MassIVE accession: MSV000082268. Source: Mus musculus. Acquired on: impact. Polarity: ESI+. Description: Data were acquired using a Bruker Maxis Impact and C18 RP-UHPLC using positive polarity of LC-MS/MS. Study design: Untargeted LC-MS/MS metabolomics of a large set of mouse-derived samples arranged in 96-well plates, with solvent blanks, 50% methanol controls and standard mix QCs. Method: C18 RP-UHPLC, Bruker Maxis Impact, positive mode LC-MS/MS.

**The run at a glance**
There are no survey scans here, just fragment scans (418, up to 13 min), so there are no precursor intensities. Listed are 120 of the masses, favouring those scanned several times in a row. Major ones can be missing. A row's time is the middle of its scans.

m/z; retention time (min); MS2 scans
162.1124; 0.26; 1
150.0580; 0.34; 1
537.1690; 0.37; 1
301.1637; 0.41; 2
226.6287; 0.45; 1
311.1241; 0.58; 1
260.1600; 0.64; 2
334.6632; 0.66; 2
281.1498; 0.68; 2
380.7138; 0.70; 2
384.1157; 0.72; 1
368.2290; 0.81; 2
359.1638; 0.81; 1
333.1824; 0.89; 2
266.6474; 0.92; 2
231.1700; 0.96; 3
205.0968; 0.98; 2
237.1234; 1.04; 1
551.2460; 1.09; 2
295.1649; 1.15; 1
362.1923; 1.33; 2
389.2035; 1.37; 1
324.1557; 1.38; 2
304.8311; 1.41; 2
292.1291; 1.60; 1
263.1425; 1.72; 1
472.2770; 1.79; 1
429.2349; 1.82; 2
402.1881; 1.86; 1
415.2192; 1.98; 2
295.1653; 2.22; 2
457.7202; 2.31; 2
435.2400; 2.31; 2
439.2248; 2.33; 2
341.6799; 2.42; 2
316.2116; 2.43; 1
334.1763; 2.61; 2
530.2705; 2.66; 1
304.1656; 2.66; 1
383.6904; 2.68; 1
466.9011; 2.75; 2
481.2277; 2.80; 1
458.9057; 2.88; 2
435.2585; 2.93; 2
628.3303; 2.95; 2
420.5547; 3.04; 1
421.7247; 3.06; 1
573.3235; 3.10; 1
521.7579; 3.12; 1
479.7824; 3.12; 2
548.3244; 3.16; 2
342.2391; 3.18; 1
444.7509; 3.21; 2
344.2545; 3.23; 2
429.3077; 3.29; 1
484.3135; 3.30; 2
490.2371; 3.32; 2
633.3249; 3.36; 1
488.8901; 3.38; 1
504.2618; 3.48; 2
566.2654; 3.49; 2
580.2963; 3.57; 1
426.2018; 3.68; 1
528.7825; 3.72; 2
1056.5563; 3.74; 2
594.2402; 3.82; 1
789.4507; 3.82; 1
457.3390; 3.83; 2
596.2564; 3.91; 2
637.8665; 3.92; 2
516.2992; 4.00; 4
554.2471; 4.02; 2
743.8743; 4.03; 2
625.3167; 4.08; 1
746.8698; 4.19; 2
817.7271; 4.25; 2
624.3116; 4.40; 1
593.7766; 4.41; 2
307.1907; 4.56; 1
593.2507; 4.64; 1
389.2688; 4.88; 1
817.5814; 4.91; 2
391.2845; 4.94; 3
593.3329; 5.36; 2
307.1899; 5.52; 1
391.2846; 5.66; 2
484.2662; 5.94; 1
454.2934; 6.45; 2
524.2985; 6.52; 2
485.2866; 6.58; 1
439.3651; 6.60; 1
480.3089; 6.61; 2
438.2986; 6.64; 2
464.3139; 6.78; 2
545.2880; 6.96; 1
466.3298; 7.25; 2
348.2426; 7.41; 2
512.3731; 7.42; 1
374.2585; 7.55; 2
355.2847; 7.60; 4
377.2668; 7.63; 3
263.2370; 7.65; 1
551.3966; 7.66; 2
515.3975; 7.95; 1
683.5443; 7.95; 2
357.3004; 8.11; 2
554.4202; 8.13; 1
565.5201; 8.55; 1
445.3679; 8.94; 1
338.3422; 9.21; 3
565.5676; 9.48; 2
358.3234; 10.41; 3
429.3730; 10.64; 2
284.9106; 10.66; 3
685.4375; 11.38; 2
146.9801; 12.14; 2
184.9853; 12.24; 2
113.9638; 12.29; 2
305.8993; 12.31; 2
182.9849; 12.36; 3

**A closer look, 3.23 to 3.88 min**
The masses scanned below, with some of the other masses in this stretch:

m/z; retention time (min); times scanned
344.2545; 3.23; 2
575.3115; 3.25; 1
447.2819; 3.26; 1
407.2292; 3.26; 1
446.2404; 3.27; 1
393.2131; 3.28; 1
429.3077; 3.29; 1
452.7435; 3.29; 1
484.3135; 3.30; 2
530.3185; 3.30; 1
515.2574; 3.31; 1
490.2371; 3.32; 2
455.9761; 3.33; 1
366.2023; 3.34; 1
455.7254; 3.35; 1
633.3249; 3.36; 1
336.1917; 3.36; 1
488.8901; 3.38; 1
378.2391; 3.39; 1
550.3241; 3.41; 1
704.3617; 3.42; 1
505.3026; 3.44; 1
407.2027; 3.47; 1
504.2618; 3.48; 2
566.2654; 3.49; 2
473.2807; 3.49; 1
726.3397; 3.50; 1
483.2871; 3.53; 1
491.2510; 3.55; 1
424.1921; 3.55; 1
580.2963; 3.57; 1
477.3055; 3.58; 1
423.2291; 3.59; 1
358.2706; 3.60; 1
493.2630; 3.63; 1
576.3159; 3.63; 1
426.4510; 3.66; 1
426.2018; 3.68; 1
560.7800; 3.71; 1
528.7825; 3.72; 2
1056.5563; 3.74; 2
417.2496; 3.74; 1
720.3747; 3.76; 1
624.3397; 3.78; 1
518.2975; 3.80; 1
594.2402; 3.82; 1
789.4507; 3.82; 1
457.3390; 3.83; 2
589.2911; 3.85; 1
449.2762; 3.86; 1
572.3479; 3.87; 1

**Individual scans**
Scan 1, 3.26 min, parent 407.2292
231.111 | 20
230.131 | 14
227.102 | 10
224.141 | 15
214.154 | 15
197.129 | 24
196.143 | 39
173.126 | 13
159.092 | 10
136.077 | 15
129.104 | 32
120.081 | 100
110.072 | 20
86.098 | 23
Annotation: Tentative composition C20H31N4O5+. Estimated probability 0.60.
Annotated peaks: m/z 230.131 C15H18O2+•; m/z 227.102 C10H15N2O4+ loss of C10H16N2O; m/z 224.141 C13H20O3+•; m/z 197.129 C10H17N2O2+; m/z 159.092 C10H11N2+; m/z 110.072 C5H8N3+
Candidates for C20H30N4O5 [M+H]+, with the chance of each: Phe-Gln-Ile, CCC(C)C(NC(=O)C(CCC(N)=O)NC(=O)C(N)Cc1ccccc1)C(=O)O: 0.07; Gln-Leu-Phe, CC(C)CC(NC(=O)C(N)CCC(N)=O)C(=O)NC(Cc1ccccc1)C(=O)O: 0.04; Leu-Phe-Gln, CC(C)CC(N)C(=O)NC(Cc1ccccc1)C(=O)NC(CCC(N)=O)C(=O)O: 0.04; none of these: 0.85

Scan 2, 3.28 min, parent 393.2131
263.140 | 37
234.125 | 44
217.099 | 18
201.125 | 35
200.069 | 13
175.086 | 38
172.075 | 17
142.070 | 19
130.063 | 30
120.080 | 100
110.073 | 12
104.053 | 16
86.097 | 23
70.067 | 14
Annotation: Ion C19H29N4O5+, likely [M+H]+ of C19H28N4O5; structure open. Estimated probability 0.96. Likely class: Polypeptides.
Annotated peaks: m/z 263.140 C14H19N2O3+ loss of C5H10N2O2; m/z 234.125 C12H16N3O2+ loss of C7H13NO3; m/z 201.125 C9H17N2O3+ loss of C10H12N2O2; m/z 175.086 C10H11N2O+; m/z 172.075 C11H10NO+; m/z 86.097 C5H12N+

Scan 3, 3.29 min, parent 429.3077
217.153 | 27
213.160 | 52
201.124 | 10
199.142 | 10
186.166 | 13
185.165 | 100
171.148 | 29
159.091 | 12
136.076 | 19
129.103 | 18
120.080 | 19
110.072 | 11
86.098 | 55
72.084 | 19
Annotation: Ion C21H41N4O5+, likely [M+H]+ of C21H40N4O5; structure open. A better scan would help confirm this. Estimated probability 0.70.
Annotated peaks: m/z 213.160 C11H21N2O2+; m/z 201.124 C9H17N2O3+; m/z 185.165 C10H21N2O+; m/z 159.091 C10H11N2+; m/z 136.076 C8H10NO+; m/z 129.103 C6H13N2O+; m/z 110.072 C5H8N3+

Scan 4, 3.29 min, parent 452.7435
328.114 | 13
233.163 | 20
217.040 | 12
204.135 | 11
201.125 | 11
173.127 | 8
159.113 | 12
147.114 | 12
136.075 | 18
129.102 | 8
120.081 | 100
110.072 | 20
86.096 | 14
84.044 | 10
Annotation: By mass alone: 86.096 C5H12N+, 84.044 C4H6NO+.

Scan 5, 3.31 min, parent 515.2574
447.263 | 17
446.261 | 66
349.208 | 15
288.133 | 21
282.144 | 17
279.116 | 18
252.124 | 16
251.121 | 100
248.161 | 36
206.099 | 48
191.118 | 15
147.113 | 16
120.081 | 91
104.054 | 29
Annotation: By mass alone: 147.113 C6H15N2O2+.

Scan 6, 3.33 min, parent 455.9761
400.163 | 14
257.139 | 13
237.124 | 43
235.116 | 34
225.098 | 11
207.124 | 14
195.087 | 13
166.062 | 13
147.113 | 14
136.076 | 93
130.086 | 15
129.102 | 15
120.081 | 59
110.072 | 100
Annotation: By mass alone: 147.113 C6H15N2O2+, 130.086 C6H12NO2+.

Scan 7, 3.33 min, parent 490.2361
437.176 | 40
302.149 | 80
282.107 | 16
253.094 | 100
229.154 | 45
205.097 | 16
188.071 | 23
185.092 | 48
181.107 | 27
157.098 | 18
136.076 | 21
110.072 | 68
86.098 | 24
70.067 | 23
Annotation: By mass alone: 136.076 C8H10NO+. Often a marker: 136.076 (tyrosine immonium); isomers are possible.

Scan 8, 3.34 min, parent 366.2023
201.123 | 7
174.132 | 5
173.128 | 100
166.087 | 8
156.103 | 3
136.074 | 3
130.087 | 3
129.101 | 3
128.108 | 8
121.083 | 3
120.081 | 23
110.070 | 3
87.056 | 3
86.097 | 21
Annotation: [M+H]+ of C18H27N3O5; a weak lead is Ser-Leu-Phe, CC(C)CC(NC(=O)C(N)CO)C(=O)NC(Cc1ccccc1)C(=O)O or something close to it. Estimated probability 0.53. Likely class: Polypeptides.
Annotated peaks: m/z 201.123 C9H17N2O3+ loss of C9H11NO2; m/z 173.128 C8H17N2O2+ loss of C10H11NO3; m/z 166.087 C9H12NO2+; m/z 128.108 C7H14NO+
Candidates for C18H27N3O5 [M+H]+, with the chance of each: Ser-Leu-Phe, CC(C)CC(NC(=O)C(N)CO)C(=O)NC(Cc1ccccc1)C(=O)O: 0.26; Ser-Ile-Phe, CCC(C)C(NC(=O)C(N)CO)C(=O)NC(Cc1ccccc1)C(=O)O: 0.07; none of these: 0.67

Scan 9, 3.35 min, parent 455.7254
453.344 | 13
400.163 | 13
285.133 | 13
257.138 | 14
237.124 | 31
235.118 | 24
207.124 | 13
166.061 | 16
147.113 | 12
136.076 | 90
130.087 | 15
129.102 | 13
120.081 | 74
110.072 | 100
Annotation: By mass alone: 147.113 C6H15N2O2+, 136.076 C8H10NO+, 130.087 C6H12NO2+, 129.102 C6H13N2O+. Often a marker: 136.076 (tyrosine immonium); isomers are possible.

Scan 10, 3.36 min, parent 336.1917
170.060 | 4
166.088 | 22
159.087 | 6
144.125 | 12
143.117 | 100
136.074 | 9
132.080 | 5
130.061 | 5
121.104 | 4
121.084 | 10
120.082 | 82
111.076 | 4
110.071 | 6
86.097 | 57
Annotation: [M+H]+ of C17H25N3O4; a weak lead is Gly-Leu-Phe, CC(C)CC(NC(=O)CN)C(=O)NC(Cc1ccccc1)C(=O)O or something close to it. Estimated probability 0.52.
Annotated peaks: m/z 170.060 C11H8NO+; m/z 143.117 C7H15N2O+ loss of C10H11NO3; m/z 130.061 C4H8N3O2+; m/z 110.071 C5H8N3+; m/z 86.097 C5H12N+
Candidates for C17H25N3O4 [M+H]+, with the chance of each: Gly-Leu-Phe, CC(C)CC(NC(=O)CN)C(=O)NC(Cc1ccccc1)C(=O)O: 0.20; Leu-Gly-Phe, CC(C)CC(N)C(=O)NCC(=O)NC(Cc1ccccc1)C(=O)O: 0.06; Gly-Ile-Phe, CCC(C)C(NC(=O)CN)C(=O)NC(Cc1ccccc1)C(=O)O: 0.06; Gly-Phe-Leu, CC(C)CC(NC(=O)C(Cc1ccccc1)NC(=O)CN)C(=O)O: 0.03; none of these: 0.65

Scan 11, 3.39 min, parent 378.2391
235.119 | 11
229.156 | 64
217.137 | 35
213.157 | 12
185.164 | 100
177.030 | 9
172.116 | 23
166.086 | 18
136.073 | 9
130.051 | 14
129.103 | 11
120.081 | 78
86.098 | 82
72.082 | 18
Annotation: Ion C20H32N3O4+, likely [M+H]+ of C20H31N3O4; structure open. Estimated probability 0.93. Likely class: Polypeptides.
Annotated peaks: m/z 235.119 C13H17NO3+•; m/z 229.156 C14H19N3+•; m/z 185.164 C10H21N2O+ loss of C10H11NO3; m/z 177.030 C8H5N2O3+; m/z 166.086 C9H12NO2+; m/z 130.051 C5H8NO3+; m/z 129.103 C6H13N2O+
Candidates for C20H31N3O4 [M+H]+, with the chance of each: Val-Leu-Phe, CC(C)CC(NC(=O)C(N)C(C)C)C(=O)NC(Cc1ccccc1)C(=O)O: 0.19; Val-Ile-Phe, CCC(C)C(NC(=O)C(N)C(C)C)C(=O)NC(Cc1ccccc1)C(=O)O: 0.08; none of these: 0.73

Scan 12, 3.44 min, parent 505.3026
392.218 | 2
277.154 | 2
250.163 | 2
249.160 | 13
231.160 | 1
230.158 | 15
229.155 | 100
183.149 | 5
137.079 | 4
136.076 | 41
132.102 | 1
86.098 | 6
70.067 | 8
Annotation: [M+H]+ of C26H40N4O6; a weak lead is CCC(C)C(NC(=O)C1CCCN1C(=O)C(NC(=O)C(N)Cc1ccc(O)cc1)C(C)CC)C(=O)O or something close to it. Estimated probability 0.53.
Annotated peaks: m/z 249.160 C14H21N2O2+; m/z 229.155 C11H21N2O3+; m/z 183.149 C10H19N2O+; m/z 136.076 C8H10NO+

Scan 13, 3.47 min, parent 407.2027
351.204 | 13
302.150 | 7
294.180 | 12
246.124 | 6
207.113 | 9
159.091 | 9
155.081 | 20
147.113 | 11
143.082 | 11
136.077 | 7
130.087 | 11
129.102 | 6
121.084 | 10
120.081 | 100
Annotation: By mass alone: 159.091 C10H11N2+, 143.082 C6H11N2O2+, 130.087 C6H12NO2+, 129.102 C6H13N2O+.

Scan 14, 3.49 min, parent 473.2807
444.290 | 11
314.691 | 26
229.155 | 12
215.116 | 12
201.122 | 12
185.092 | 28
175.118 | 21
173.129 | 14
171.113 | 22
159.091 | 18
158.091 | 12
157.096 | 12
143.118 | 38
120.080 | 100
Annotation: Ion C22H41N4O5S+, likely [M+H]+ of C22H40N4O5S; structure open. A better scan would help confirm this. Estimated probability 0.74.
Annotated peaks: m/z 229.155 C11H21N2O3+; m/z 185.092 C8H13N2O3+; m/z 173.129 C8H17N2O2+; m/z 171.113 C8H15N2O2+; m/z 159.091 C10H11N2+; m/z 143.118 C7H15N2O+

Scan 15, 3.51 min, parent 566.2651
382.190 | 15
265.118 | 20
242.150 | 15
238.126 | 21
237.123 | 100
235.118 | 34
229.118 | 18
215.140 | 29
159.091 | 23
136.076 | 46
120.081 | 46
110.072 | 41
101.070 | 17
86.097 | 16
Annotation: By mass alone: 101.070 C4H9N2O+, 86.097 C5H12N+. Often a marker: 86.097 (leucine or isoleucine immonium); isomers are possible.

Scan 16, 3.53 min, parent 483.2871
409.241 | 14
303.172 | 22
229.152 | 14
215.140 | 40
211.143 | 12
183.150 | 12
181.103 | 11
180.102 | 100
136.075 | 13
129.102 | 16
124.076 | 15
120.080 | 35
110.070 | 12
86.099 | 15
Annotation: By mass alone: 124.076 C7H10NO+.

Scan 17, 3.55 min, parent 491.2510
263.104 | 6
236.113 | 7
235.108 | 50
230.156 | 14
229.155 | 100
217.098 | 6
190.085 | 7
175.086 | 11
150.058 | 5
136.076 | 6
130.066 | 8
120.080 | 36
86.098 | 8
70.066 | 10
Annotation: Ion C24H35N4O7+, likely [M+H]+ of C24H34N4O7; structure open. Estimated probability 0.87.
Annotated peaks: m/z 263.104 C13H15N2O4+; m/z 235.108 C12H15N2O3+; m/z 229.155 C11H21N2O3+; m/z 217.098 C12H13N2O2+; m/z 175.086 C10H11N2O+; m/z 136.076 C8H10NO+; m/z 130.066 C9H8N+
Candidates for C24H34N4O7 [M+H]+, with the chance of each: CCC(C)C(NC(=O)C1CCCN1C(=O)C(Cc1ccccc1)NC(=O)C(N)CC(=O)O)C(=O)O (in silico): 0.15; CC(C)CC(NC(=O)C1CCCN1C(=O)C(Cc1ccccc1)NC(=O)C(N)CC(=O)O)C(=O)O (in silico): 0.06; none of these: 0.79

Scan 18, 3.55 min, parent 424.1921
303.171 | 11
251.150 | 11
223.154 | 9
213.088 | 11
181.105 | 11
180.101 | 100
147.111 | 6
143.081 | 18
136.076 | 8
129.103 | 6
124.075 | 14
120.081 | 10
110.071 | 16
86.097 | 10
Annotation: By mass alone: 143.081 C6H11N2O2+, 136.076 C8H10NO+, 110.071 C5H8N3+, 86.097 C5H12N+. Often a marker: 110.071 (histidine immonium); isomers are possible.

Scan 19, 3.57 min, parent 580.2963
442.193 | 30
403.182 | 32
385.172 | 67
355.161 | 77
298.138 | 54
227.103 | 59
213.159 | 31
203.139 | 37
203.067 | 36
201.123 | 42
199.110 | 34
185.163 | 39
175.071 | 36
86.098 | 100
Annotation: No annotation.

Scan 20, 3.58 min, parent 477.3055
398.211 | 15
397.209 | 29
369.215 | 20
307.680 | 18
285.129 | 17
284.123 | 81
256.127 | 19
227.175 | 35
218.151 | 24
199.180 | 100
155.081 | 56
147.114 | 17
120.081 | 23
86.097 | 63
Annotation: Not annotated.

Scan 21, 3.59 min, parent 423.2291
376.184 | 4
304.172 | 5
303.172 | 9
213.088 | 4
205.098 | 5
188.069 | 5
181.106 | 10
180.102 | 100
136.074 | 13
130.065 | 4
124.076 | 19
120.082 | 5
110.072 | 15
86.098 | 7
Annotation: By mass alone: 124.076 C7H10NO+.

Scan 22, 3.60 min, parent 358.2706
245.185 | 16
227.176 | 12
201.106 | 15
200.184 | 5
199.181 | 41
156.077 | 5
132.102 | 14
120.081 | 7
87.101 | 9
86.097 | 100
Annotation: Ion C18H36N3O4+, likely [M+H]+ of C18H35N3O4; structure open. A better scan would help confirm this. Estimated probability 0.92.
Annotated peaks: m/z 227.176 C12H23N2O2+ loss of C6H13NO2; m/z 199.181 C11H23N2O+ loss of C7H13NO3; m/z 156.077 C6H10N3O2+; m/z 132.102 C6H14NO2+; m/z 86.097 C5H12N+
Candidates for C18H35N3O4 [M+H]+, with the chance of each: Leu-leu-leu, CC(C)CC(N)C(=O)NC(CC(C)C)C(=O)NC(CC(C)C)C(=O)O: 0.12; Leu-Leu-Ile, CCC(C)C(NC(=O)C(CC(C)C)NC(=O)C(N)CC(C)C)C(=O)O: 0.03; Ile-Ile-Ile, CCC(C)C(N)C(=O)NC(C(=O)NC(C(=O)O)C(C)CC)C(C)CC: 0.03; none of these: 0.82

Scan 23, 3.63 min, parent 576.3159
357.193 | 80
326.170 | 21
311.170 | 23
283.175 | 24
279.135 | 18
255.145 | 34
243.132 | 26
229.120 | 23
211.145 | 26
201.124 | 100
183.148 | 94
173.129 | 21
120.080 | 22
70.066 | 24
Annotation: By mass alone: 173.129 C8H17N2O2+.

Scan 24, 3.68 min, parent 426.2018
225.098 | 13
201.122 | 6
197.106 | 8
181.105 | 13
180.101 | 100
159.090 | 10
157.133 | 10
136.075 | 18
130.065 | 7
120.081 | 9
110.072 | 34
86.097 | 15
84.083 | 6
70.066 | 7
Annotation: By mass alone: 130.065 C9H8N+.

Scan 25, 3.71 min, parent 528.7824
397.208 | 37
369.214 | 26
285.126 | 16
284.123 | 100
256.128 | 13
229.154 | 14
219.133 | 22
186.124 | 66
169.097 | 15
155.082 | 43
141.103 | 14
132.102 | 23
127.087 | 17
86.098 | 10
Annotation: By mass alone: 155.082 C7H11N2O2+, 141.103 C7H13N2O+.

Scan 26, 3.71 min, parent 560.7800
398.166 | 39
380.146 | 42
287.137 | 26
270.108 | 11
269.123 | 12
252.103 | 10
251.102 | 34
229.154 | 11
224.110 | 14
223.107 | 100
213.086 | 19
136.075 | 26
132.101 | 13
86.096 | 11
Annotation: By mass alone: 86.096 C5H12N+.

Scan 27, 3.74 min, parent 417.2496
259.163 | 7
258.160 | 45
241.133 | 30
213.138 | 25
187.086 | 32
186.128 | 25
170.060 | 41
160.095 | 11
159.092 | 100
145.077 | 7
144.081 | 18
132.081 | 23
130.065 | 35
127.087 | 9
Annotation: [M+H]+ of C22H32N4O4; a weak lead is CC(C)CC(NC(=O)C(NC(=O)C(N)Cc1c[nH]c2ccccc12)C(C)C)C(=O)O or something close to it. Estimated probability 0.52.
Annotated peaks: m/z 258.160 C15H20N3O+ loss of C7H13NO3; m/z 241.133 C15H17N2O+ loss of C7H16N2O3; m/z 213.138 C14H17N2+; m/z 187.086 C11H11N2O+; m/z 186.128 C13H16N+; m/z 170.060 C11H8NO+; m/z 159.092 C10H11N2+; m/z 144.081 C10H10N+; m/z 132.081 C9H10N+; m/z 130.065 C9H8N+; m/z 127.087 C6H11N2O+
Candidates for C22H32N4O4 [M+H]+, with the chance of each: CC(C)CC(NC(=O)C(NC(=O)C(N)Cc1c[nH]c2ccccc12)C(C)C)C(=O)O: 0.24; CCC(C)C(NC(=O)C(NC(=O)C(N)Cc1c[nH]c2ccccc12)C(C)C)C(=O)O: 0.07; none of these: 0.69

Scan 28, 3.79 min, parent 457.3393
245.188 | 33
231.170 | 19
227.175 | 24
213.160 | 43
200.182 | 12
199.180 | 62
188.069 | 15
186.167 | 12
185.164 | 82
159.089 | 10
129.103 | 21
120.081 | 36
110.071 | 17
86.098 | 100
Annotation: The ion is C23H45N4O5+. Estimated probability 1.00.
Annotated peaks: m/z 245.188 C15H23N3+•; m/z 231.170 C11H23N2O3+; m/z 227.175 C12H23N2O2+; m/z 213.160 C11H21N2O2+; m/z 199.180 C11H23N2O+; m/z 188.069 C9H8N4O+•; m/z 185.164 C10H21N2O+; m/z 129.103 C6H13N2O+; m/z 110.071 C5H8N3+

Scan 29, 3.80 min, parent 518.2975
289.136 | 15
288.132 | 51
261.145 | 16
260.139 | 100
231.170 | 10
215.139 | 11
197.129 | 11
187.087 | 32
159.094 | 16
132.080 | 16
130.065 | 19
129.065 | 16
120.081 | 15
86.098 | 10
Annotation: Ion C26H40N5O6+, likely [M+H]+ of C26H39N5O6; structure open. Estimated probability 0.88.
Annotated peaks: m/z 288.132 C12H20N2O6+•; m/z 260.139 C14H18N3O2+; m/z 231.170 C11H23N2O3+; m/z 215.139 C10H19N2O3+; m/z 197.129 C10H17N2O2+; m/z 187.087 C11H11N2O+; m/z 132.080 C9H10N+; m/z 130.065 C9H8N+; m/z 129.065 C5H9N2O2+
Candidates for C26H39N5O6 [M+H]+, with the chance of each: CC(C)CC(NC(=O)C(NC(=O)C(Cc1c[nH]c2ccccc12)NC(=O)C(N)C(C)O)C(C)C)C(=O)O (in silico): 0.05; CCC(C)C(NC(=O)C(NC(=O)C(Cc1c[nH]c2ccccc12)NC(=O)C(N)C(C)O)C(C)C)C(=O)O (in silico): 0.05; none of these: 0.90

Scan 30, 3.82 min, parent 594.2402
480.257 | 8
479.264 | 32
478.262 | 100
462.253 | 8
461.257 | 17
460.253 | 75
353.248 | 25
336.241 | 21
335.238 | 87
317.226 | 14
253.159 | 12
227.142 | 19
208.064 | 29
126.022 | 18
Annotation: Ion C26H44NO10S2+, likely [M+H]+ of C26H43NO10S2; structure open. Estimated probability 0.86. Likely class: Steroids and steroid derivatives.
Annotated peaks: m/z 462.253 C22H40NO7S+ loss of C4H4O3S; m/z 460.253 C22H38NO9+ loss of C4H6OS2; m/z 353.248 C24H33O2+; m/z 335.238 C24H31O+; m/z 317.226 C24H29+; m/z 253.159 C18H21O+; m/z 227.142 C16H19O+; m/z 208.064 C7H14NO4S+; m/z 126.022 C2H8NO3S+
Candidates for C26H43NO10S2 [M+H]+, with the chance of each: CC(CCC(=O)NCCS(=O)(=O)O)C1CCC2C3C(=O)CC4CC(OS(=O)(=O)O)CCC4(C)C3CC(O)C12C (in silico): 0.04; CC(CCC(=O)NCCS(=O)(=O)O)C1CCC2C3C(OS(=O)(=O)O)CC4CC(=O)CCC4(C)C3CC(O)C12C (in silico): 0.03; CC(CCC(=O)NCCS(=O)(=O)O)C1CCC2C3C(O)CC4CC(=O)CCC4(C)C3CC(OS(=O)(=O)O)C12C (in silico): 0.03; none of these: 0.90

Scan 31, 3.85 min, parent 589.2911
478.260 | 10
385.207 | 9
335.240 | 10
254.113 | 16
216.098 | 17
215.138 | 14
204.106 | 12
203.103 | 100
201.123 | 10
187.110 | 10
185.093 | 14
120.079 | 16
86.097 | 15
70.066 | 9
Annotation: Tentative composition C23H41N8O10+. The call may need more than this one scan. Estimated probability 0.54.
Annotated peaks: m/z 478.260 C18H36N7O8+ loss of C5H5NO2; m/z 335.240 C13H31N6O4+; m/z 254.113 C11H16N3O4+; m/z 216.098 C8H14N3O4+; m/z 203.103 C8H15N2O4+; m/z 201.123 C9H17N2O3+; m/z 185.093 C8H13N2O3+; m/z 86.097 C5H12N+

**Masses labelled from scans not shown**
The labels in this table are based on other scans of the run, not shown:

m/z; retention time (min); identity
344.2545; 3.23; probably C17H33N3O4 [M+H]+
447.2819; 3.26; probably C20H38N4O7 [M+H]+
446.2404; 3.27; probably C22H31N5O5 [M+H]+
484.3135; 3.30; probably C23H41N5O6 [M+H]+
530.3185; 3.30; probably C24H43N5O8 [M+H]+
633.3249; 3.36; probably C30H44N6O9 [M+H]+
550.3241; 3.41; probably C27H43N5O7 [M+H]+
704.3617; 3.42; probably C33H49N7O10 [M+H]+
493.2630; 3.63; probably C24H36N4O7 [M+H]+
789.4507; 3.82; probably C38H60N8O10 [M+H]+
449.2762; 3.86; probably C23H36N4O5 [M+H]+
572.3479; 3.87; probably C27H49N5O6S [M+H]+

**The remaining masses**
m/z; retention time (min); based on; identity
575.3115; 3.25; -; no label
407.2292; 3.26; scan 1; tentatively C20H31N4O5+
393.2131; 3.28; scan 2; probably C19H28N4O5 [M+H]+
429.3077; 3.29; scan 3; probably C21H40N4O5 [M+H]+
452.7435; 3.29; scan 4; no label
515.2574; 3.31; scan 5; no label
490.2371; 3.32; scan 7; no label
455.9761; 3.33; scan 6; no label
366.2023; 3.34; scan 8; tentatively Ser-Leu-Phe or an isomer, C18H27N3O5 [M+H]+
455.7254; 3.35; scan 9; no label
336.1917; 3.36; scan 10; tentatively Gly-Leu-Phe or an isomer, C17H25N3O4 [M+H]+
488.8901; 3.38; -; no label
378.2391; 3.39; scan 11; probably C20H31N3O4 [M+H]+
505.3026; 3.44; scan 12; tentatively CCC(C)C(NC(=O)C1CCCN1C(=O)C(NC(=O)C(N)Cc1ccc(O)cc1)C(C)CC)C(=O)O or an isomer, C26H40N4O6 [M+H]+
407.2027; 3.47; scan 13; no label
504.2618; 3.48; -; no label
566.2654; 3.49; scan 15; no label
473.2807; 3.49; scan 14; probably C22H40N4O5S [M+H]+
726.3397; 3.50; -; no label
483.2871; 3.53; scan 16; no label
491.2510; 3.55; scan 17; probably C24H34N4O7 [M+H]+
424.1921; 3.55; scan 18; no label
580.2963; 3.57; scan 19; no label
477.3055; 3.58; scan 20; no label
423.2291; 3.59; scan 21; no label
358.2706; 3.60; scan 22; probably C18H35N3O4 [M+H]+
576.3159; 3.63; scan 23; no label
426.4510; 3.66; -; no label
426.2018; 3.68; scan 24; no label
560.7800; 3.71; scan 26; no label
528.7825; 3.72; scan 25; no label
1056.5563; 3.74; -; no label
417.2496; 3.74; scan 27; tentatively CC(C)CC(NC(=O)C(NC(=O)C(N)Cc1c[nH]c2ccccc12)C(C)C)C(=O)O or an isomer, C22H32N4O4 [M+H]+
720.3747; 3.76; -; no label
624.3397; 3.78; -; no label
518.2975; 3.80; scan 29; probably C26H39N5O6 [M+H]+
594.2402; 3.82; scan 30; probably C26H43NO10S2 [M+H]+
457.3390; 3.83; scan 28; C23H45N4O5+
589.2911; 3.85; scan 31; tentatively C23H41N8O10+